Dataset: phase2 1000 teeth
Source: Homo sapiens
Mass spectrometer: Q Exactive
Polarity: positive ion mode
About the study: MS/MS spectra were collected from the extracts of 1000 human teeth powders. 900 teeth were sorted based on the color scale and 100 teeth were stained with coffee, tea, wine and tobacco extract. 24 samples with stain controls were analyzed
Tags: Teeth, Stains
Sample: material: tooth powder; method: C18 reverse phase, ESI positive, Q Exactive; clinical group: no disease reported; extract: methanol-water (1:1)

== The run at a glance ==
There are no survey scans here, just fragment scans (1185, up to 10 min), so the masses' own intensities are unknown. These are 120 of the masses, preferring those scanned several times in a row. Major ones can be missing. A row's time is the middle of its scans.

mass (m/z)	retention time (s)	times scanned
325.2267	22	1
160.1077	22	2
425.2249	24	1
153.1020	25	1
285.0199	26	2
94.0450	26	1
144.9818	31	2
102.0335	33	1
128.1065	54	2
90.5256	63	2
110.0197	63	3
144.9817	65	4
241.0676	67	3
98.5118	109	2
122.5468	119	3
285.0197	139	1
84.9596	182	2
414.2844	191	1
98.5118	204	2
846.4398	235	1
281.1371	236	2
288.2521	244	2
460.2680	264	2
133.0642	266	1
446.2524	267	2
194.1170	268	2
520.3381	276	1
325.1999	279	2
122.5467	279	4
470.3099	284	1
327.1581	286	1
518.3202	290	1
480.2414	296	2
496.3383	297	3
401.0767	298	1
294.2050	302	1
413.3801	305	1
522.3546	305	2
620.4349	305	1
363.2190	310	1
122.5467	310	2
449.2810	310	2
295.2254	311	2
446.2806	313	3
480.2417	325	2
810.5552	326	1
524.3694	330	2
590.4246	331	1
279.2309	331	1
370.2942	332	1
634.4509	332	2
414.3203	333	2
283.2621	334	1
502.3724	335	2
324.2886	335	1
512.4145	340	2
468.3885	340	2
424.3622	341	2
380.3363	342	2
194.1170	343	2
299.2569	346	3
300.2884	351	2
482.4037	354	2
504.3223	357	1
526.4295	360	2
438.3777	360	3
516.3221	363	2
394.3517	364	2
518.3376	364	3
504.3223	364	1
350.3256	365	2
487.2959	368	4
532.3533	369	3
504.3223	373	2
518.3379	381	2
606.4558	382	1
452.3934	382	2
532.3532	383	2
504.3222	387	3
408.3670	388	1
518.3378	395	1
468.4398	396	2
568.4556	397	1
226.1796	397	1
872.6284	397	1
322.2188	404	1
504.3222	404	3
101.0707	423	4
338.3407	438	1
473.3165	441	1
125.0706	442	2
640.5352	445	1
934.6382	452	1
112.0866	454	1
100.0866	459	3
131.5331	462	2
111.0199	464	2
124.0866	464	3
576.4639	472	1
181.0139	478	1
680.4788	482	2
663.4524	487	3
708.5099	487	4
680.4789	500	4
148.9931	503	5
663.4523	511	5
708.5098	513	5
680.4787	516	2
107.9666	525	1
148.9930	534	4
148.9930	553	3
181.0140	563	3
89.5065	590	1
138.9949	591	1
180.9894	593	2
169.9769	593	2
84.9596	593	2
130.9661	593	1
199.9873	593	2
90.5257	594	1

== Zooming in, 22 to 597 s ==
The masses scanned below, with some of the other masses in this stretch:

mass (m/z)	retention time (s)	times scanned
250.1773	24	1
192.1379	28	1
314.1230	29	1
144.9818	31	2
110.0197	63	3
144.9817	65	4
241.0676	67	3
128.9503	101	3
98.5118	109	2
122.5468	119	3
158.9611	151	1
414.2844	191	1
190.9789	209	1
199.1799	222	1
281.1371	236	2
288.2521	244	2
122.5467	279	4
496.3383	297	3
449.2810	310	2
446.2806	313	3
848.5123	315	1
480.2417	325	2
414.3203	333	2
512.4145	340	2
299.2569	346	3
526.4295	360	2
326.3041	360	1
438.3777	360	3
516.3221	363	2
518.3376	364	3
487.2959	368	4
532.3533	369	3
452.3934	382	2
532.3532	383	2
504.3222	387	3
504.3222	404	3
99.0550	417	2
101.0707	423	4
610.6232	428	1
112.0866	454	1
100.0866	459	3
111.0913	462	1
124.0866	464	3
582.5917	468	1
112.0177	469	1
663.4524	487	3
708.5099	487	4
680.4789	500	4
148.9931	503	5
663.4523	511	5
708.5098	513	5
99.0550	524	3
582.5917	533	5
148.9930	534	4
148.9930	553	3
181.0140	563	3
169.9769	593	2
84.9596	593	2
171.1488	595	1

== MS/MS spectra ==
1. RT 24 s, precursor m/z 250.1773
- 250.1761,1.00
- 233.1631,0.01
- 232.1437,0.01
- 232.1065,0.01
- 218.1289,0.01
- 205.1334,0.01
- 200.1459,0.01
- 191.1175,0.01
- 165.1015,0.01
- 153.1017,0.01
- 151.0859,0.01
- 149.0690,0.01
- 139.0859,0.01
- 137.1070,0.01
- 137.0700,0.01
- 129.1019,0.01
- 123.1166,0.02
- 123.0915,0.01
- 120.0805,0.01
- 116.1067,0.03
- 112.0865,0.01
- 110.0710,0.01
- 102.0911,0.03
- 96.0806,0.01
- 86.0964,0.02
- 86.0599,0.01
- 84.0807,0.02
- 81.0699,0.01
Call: Low-mass fragments fit 129.1019 C6H13N2O+, 123.1166 C9H15+, 116.1067 C6H14NO+, 102.0911 C5H12NO+, 96.0806 C6H10N+, 86.0964 C5H12N+, 86.0599 C4H8NO+, 84.0807 C5H10N+, 81.0699 C6H9+. No formula scored well. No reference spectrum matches.

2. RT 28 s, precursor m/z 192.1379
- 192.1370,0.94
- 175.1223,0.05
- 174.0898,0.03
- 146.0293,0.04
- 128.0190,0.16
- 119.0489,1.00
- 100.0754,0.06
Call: Best ion formula, uncertain: C12H18NO+. This spectrum alone may not be enough to confirm it.
Peak formulas, by exact mass: 192.1370 = precursor | 119.0489 = C8H7O+ | 100.0754 = C5H10NO+

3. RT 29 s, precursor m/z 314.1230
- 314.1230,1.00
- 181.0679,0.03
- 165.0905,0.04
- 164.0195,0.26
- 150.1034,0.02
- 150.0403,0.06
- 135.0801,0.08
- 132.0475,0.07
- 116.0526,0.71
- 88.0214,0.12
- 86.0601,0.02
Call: Ranked ion formulas (unconfirmed): C15H24NO2S2+ 0.75. The first would be C15H23NO2S2 as [M+H]+. If C15H24NO2S2+: assigned ions: 181.0679 C10H13OS+, 165.0905 C10H13O2+, 164.0195 C5H10NOS2+, 150.0403 C5H12NS2+, 135.0801 C9H11O+, 132.0475 C5H10NOS+, 116.0526 C5H10NS+, 88.0214 C3H6NS+. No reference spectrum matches.

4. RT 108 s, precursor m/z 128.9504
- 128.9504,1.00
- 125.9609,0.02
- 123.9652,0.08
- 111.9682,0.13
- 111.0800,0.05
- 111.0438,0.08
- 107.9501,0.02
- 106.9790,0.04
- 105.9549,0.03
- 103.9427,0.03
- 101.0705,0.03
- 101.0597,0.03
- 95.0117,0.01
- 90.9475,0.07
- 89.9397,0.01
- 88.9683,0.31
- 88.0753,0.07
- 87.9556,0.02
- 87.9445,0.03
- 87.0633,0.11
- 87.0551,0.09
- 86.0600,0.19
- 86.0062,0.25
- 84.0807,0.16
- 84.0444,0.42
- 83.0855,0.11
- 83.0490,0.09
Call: No formula scored well. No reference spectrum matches.

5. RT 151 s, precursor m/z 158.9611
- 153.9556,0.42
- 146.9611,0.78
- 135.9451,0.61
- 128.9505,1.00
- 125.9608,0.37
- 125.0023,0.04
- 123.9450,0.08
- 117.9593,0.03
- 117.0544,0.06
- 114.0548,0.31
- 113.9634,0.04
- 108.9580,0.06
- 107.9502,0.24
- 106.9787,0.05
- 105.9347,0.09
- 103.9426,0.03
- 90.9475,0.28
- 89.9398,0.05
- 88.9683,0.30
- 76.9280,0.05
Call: Reads as inorganic or metal-containing ion.

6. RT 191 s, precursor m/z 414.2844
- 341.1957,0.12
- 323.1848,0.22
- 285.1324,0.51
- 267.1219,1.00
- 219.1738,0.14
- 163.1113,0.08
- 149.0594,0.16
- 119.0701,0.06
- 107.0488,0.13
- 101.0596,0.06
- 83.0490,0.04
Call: The ion is C22H40NO6+. Some main peaks are unassigned, so the spectrum may be mixed.

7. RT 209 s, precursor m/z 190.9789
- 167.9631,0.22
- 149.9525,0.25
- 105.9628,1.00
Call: Reads as inorganic or metal-containing ion.

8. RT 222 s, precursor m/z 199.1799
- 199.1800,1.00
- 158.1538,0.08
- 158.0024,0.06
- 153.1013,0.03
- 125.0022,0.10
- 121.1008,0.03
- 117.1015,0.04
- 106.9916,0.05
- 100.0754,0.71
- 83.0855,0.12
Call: Likely formula C11H22N2O ([M+H]+, ion C11H23N2O+).
Peak formulas, by exact mass: 199.1800 = precursor | 158.1538 = C9H20NO+ | 117.1015 = C5H13N2O+ | 100.0754 = C5H10NO+ | 83.0855 = C6H11+

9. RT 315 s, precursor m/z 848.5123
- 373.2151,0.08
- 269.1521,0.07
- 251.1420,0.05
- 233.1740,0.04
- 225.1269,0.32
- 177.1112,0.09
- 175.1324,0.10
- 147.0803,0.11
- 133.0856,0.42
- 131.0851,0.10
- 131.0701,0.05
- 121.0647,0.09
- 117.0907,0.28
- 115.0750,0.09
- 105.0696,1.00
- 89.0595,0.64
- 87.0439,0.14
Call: Likely formula C46H70O13 ([M+NH4]+, ion C46H74NO13+).
Peak formulas, by exact mass: 373.2151 = C26H29O2+ | 269.1521 = C18H21O2+ | 251.1420 = C18H19O+ | 225.1269 = C16H17O+ | 175.1324 = C9H19O3+ | 147.0803 = C10H11O+ | 131.0851 = C10H11+ | 131.0701 = C6H11O3+ | 121.0647 = C8H9O+ | 117.0907 = C6H13O2+ | 115.0750 = C6H11O2+ | 105.0696 = C8H9+ | 87.0439 = C4H7O2+
Possible structures for C46H70O13 [M+NH4]+ (probability): CC(OCCOCCOCCOCCOCCOCCOCCOCCOCCOCCOCCOCCOc1ccc(C(C)c2ccccc2)cc1)c1ccccc1 (in silico) 11% | none of these 89%

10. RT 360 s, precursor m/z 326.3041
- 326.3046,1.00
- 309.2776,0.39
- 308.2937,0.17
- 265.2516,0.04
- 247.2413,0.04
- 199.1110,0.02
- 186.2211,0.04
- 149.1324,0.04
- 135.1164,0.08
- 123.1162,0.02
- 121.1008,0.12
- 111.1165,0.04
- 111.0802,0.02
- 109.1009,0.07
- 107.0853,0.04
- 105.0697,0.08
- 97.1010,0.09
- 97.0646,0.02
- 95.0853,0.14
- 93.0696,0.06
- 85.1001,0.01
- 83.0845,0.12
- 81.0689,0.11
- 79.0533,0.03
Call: A weak lead: NAE 18:1, C20H39NO2, [M+H]+.
Peak formulas, by exact mass: 326.3046 = precursor | 309.2776 = C20H37O2+ | 308.2937 = C20H38NO+ | 265.2516 = C18H33O+ | 247.2413 = C18H31+ | 186.2211 = C12H28N+ | 149.1324 = C11H17+ | 135.1164 = C10H15+ | 123.1162 = C9H15+ | 121.1008 = C9H13+ | 111.1165 = C8H15+ | 109.1009 = C8H13+ | 107.0853 = C8H11+ | 105.0697 = C8H9+ | 97.1010 = C7H13+ | 97.0646 = C6H9O+ | 95.0853 = C7H11+ | 93.0696 = C7H9+ | 83.0845 = C6H11+ | 81.0689 = C6H9+ | 79.0533 = C6H7+

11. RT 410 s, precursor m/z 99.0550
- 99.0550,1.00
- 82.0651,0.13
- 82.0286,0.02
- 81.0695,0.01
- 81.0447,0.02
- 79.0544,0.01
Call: Likely formula C4H6N2O ([M+H]+, ion C4H7N2O+).

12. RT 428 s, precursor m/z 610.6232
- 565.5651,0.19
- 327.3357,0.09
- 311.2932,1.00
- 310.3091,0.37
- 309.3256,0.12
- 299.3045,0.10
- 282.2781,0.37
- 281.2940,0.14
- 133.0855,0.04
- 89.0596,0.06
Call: Neutral losses: C2H7N to 565.5651. Ranked ion formulas (unconfirmed): C38H80N3O2+ 0.74. The first would be C38H79N3O2 as [M+H]+. If C38H80N3O2+: assigned ions: 565.5651 C36H73N2O2+, 327.3357 C20H43N2O+, 311.2932 C20H39O2+, 310.3091 C20H40NO+, 309.3256 C20H41N2+, 299.3045 C18H39N2O+, 282.2781 C18H36NO+, 281.2940 C18H37N2+. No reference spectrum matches.

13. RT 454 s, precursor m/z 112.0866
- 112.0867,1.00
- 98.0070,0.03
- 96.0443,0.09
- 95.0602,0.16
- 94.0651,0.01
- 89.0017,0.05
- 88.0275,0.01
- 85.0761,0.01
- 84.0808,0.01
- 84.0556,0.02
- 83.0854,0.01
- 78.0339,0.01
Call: Likely formula C5H9N3 ([M+H]+, ion C5H10N3+).
Peak formulas, by exact mass: 112.0867 = precursor | 95.0602 = C5H7N2+ | 85.0761 = C4H9N2+ | 84.0556 = C3H6N3+
Possible structures for C5H9N3 [M+H]+ (probability): 5-imino-3,4-dihydro-2H-pyridin-6-amine, N=C1CCCN=C1N 6% | 2,5-dihydropyrrole-1-carboximidamide, N=C(N)N1CC=CC1 4% | none of these 90%

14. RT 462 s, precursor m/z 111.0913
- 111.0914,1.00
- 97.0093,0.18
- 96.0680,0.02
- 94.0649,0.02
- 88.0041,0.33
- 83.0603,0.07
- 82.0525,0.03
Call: Best ion formula, uncertain: C6H11N2+. This spectrum alone may not be enough to confirm it.

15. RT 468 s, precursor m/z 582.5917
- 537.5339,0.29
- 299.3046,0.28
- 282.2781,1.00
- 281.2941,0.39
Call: [M+NH4]+ of C36H72N2O2; a weak lead is N-[2-(hexadecanoylamino)ethyl]octadecanamide, CCCCCCCCCCCCCCCCCC(=O)NCCNC(=O)CCCCCCCCCCCCCCC or something close to it.
Peak formulas, by exact mass: 537.5339 = C34H69N2O2+ | 299.3046 = C18H39N2O+ | 282.2781 = C18H36NO+ | 281.2941 = C18H37N2+

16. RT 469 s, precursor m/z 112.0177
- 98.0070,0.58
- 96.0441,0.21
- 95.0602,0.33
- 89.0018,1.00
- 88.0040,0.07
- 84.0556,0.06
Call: No formula scored well. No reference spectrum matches.

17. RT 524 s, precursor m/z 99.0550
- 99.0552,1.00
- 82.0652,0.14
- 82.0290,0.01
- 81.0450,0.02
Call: Likely formula C4H6N2O ([M+H]+, ion C4H7N2O+).

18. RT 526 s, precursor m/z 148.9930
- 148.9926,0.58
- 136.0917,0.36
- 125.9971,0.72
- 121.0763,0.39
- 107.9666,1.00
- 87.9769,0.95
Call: Reads as inorganic or metal-containing ion. This scan alone may not settle the call.

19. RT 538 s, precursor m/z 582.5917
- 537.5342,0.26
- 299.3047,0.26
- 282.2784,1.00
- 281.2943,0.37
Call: [M+NH4]+ of C36H72N2O2; a weak lead is N-[2-(hexadecanoylamino)ethyl]octadecanamide, CCCCCCCCCCCCCCCCCC(=O)NCCNC(=O)CCCCCCCCCCCCCCC or something close to it.
Peak formulas, by exact mass: 537.5342 = C34H69N2O2+ | 299.3047 = C18H39N2O+ | 282.2784 = C18H36NO+ | 281.2943 = C18H37N2+

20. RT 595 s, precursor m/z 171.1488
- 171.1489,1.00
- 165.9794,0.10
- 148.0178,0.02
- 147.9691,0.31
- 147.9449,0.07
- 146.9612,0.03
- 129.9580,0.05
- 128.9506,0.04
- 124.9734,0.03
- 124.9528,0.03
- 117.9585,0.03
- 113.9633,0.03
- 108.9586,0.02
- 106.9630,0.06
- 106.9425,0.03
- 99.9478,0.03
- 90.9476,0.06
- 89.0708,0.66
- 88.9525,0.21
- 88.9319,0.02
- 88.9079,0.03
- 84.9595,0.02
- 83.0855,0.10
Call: Likely formula C9H18N2O ([M+H]+, ion C9H19N2O+).
Peak formulas, by exact mass: 171.1489 = precursor | 89.0708 = C3H9N2O+ | 83.0855 = C6H11+

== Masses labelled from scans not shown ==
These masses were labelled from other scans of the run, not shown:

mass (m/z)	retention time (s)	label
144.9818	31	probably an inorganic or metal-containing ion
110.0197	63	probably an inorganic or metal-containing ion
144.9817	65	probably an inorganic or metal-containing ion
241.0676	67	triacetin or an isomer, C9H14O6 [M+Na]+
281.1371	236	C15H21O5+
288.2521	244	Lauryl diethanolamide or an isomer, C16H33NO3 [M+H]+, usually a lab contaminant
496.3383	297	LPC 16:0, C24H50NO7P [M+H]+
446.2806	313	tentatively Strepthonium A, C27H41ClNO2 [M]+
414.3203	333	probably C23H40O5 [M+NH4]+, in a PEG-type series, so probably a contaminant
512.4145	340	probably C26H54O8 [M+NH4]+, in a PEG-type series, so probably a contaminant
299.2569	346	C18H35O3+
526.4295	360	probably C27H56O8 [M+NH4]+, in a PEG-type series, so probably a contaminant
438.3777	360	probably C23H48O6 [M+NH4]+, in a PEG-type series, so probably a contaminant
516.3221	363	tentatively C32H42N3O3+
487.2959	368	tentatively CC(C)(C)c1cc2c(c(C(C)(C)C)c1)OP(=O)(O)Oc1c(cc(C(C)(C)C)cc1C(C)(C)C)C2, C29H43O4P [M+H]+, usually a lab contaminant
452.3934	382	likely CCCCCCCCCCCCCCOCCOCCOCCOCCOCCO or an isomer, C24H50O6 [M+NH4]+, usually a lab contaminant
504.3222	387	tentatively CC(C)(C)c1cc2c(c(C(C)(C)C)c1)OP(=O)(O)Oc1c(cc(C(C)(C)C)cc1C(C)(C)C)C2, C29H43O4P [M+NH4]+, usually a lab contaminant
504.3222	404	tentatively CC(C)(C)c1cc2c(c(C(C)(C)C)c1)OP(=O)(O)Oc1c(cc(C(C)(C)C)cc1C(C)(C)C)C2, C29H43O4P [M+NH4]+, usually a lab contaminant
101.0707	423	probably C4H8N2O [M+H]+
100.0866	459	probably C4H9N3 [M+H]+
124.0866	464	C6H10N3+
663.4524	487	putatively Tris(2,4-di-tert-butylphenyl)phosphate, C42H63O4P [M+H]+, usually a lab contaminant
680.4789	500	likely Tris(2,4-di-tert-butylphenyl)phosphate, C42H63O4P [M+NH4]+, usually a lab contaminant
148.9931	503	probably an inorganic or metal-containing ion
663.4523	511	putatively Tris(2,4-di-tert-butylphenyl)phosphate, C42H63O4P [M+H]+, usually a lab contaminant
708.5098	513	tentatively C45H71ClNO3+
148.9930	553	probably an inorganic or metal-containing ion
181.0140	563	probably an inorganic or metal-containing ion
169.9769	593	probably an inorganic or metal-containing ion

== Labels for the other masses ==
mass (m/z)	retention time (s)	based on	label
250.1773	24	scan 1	unknown
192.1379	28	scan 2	tentatively C12H18NO+
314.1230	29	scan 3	unknown
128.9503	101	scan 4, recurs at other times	unknown (perhaps background, or a peak's tail)
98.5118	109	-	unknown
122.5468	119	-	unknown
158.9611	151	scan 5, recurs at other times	probably an inorganic or metal-containing ion (perhaps background, or a peak's tail)
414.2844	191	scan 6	probably C22H40NO6+ (the spectrum may be mixed)
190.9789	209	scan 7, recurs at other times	probably an inorganic or metal-containing ion (perhaps background, or a peak's tail)
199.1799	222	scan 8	probably C11H22N2O [M+H]+
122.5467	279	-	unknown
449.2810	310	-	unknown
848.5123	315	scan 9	probably C46H70O13 [M+NH4]+
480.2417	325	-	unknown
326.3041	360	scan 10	tentatively NAE 18:1, C20H39NO2 [M+H]+
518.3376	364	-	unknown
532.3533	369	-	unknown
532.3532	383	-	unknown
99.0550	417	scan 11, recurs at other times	probably C4H6N2O [M+H]+ (perhaps background, or a peak's tail)
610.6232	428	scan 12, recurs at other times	unknown (perhaps background, or a peak's tail)
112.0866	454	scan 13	probably C5H9N3 [M+H]+
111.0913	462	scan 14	tentatively C6H11N2+
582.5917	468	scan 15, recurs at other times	tentatively N-[2-(hexadecanoylamino)ethyl]octadecanamide or an isomer, C36H72N2O2 [M+NH4]+, usually a lab contaminant (perhaps background, or a peak's tail)
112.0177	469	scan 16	unknown
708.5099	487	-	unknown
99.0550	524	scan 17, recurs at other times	probably C4H6N2O [M+H]+ (perhaps background, or a peak's tail)
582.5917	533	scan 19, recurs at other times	tentatively N-[2-(hexadecanoylamino)ethyl]octadecanamide or an isomer, C36H72N2O2 [M+NH4]+, usually a lab contaminant (perhaps background, or a peak's tail)
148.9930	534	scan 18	probably an inorganic or metal-containing ion
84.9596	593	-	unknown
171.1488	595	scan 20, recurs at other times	probably C9H18N2O [M+H]+ (perhaps background, or a peak's tail)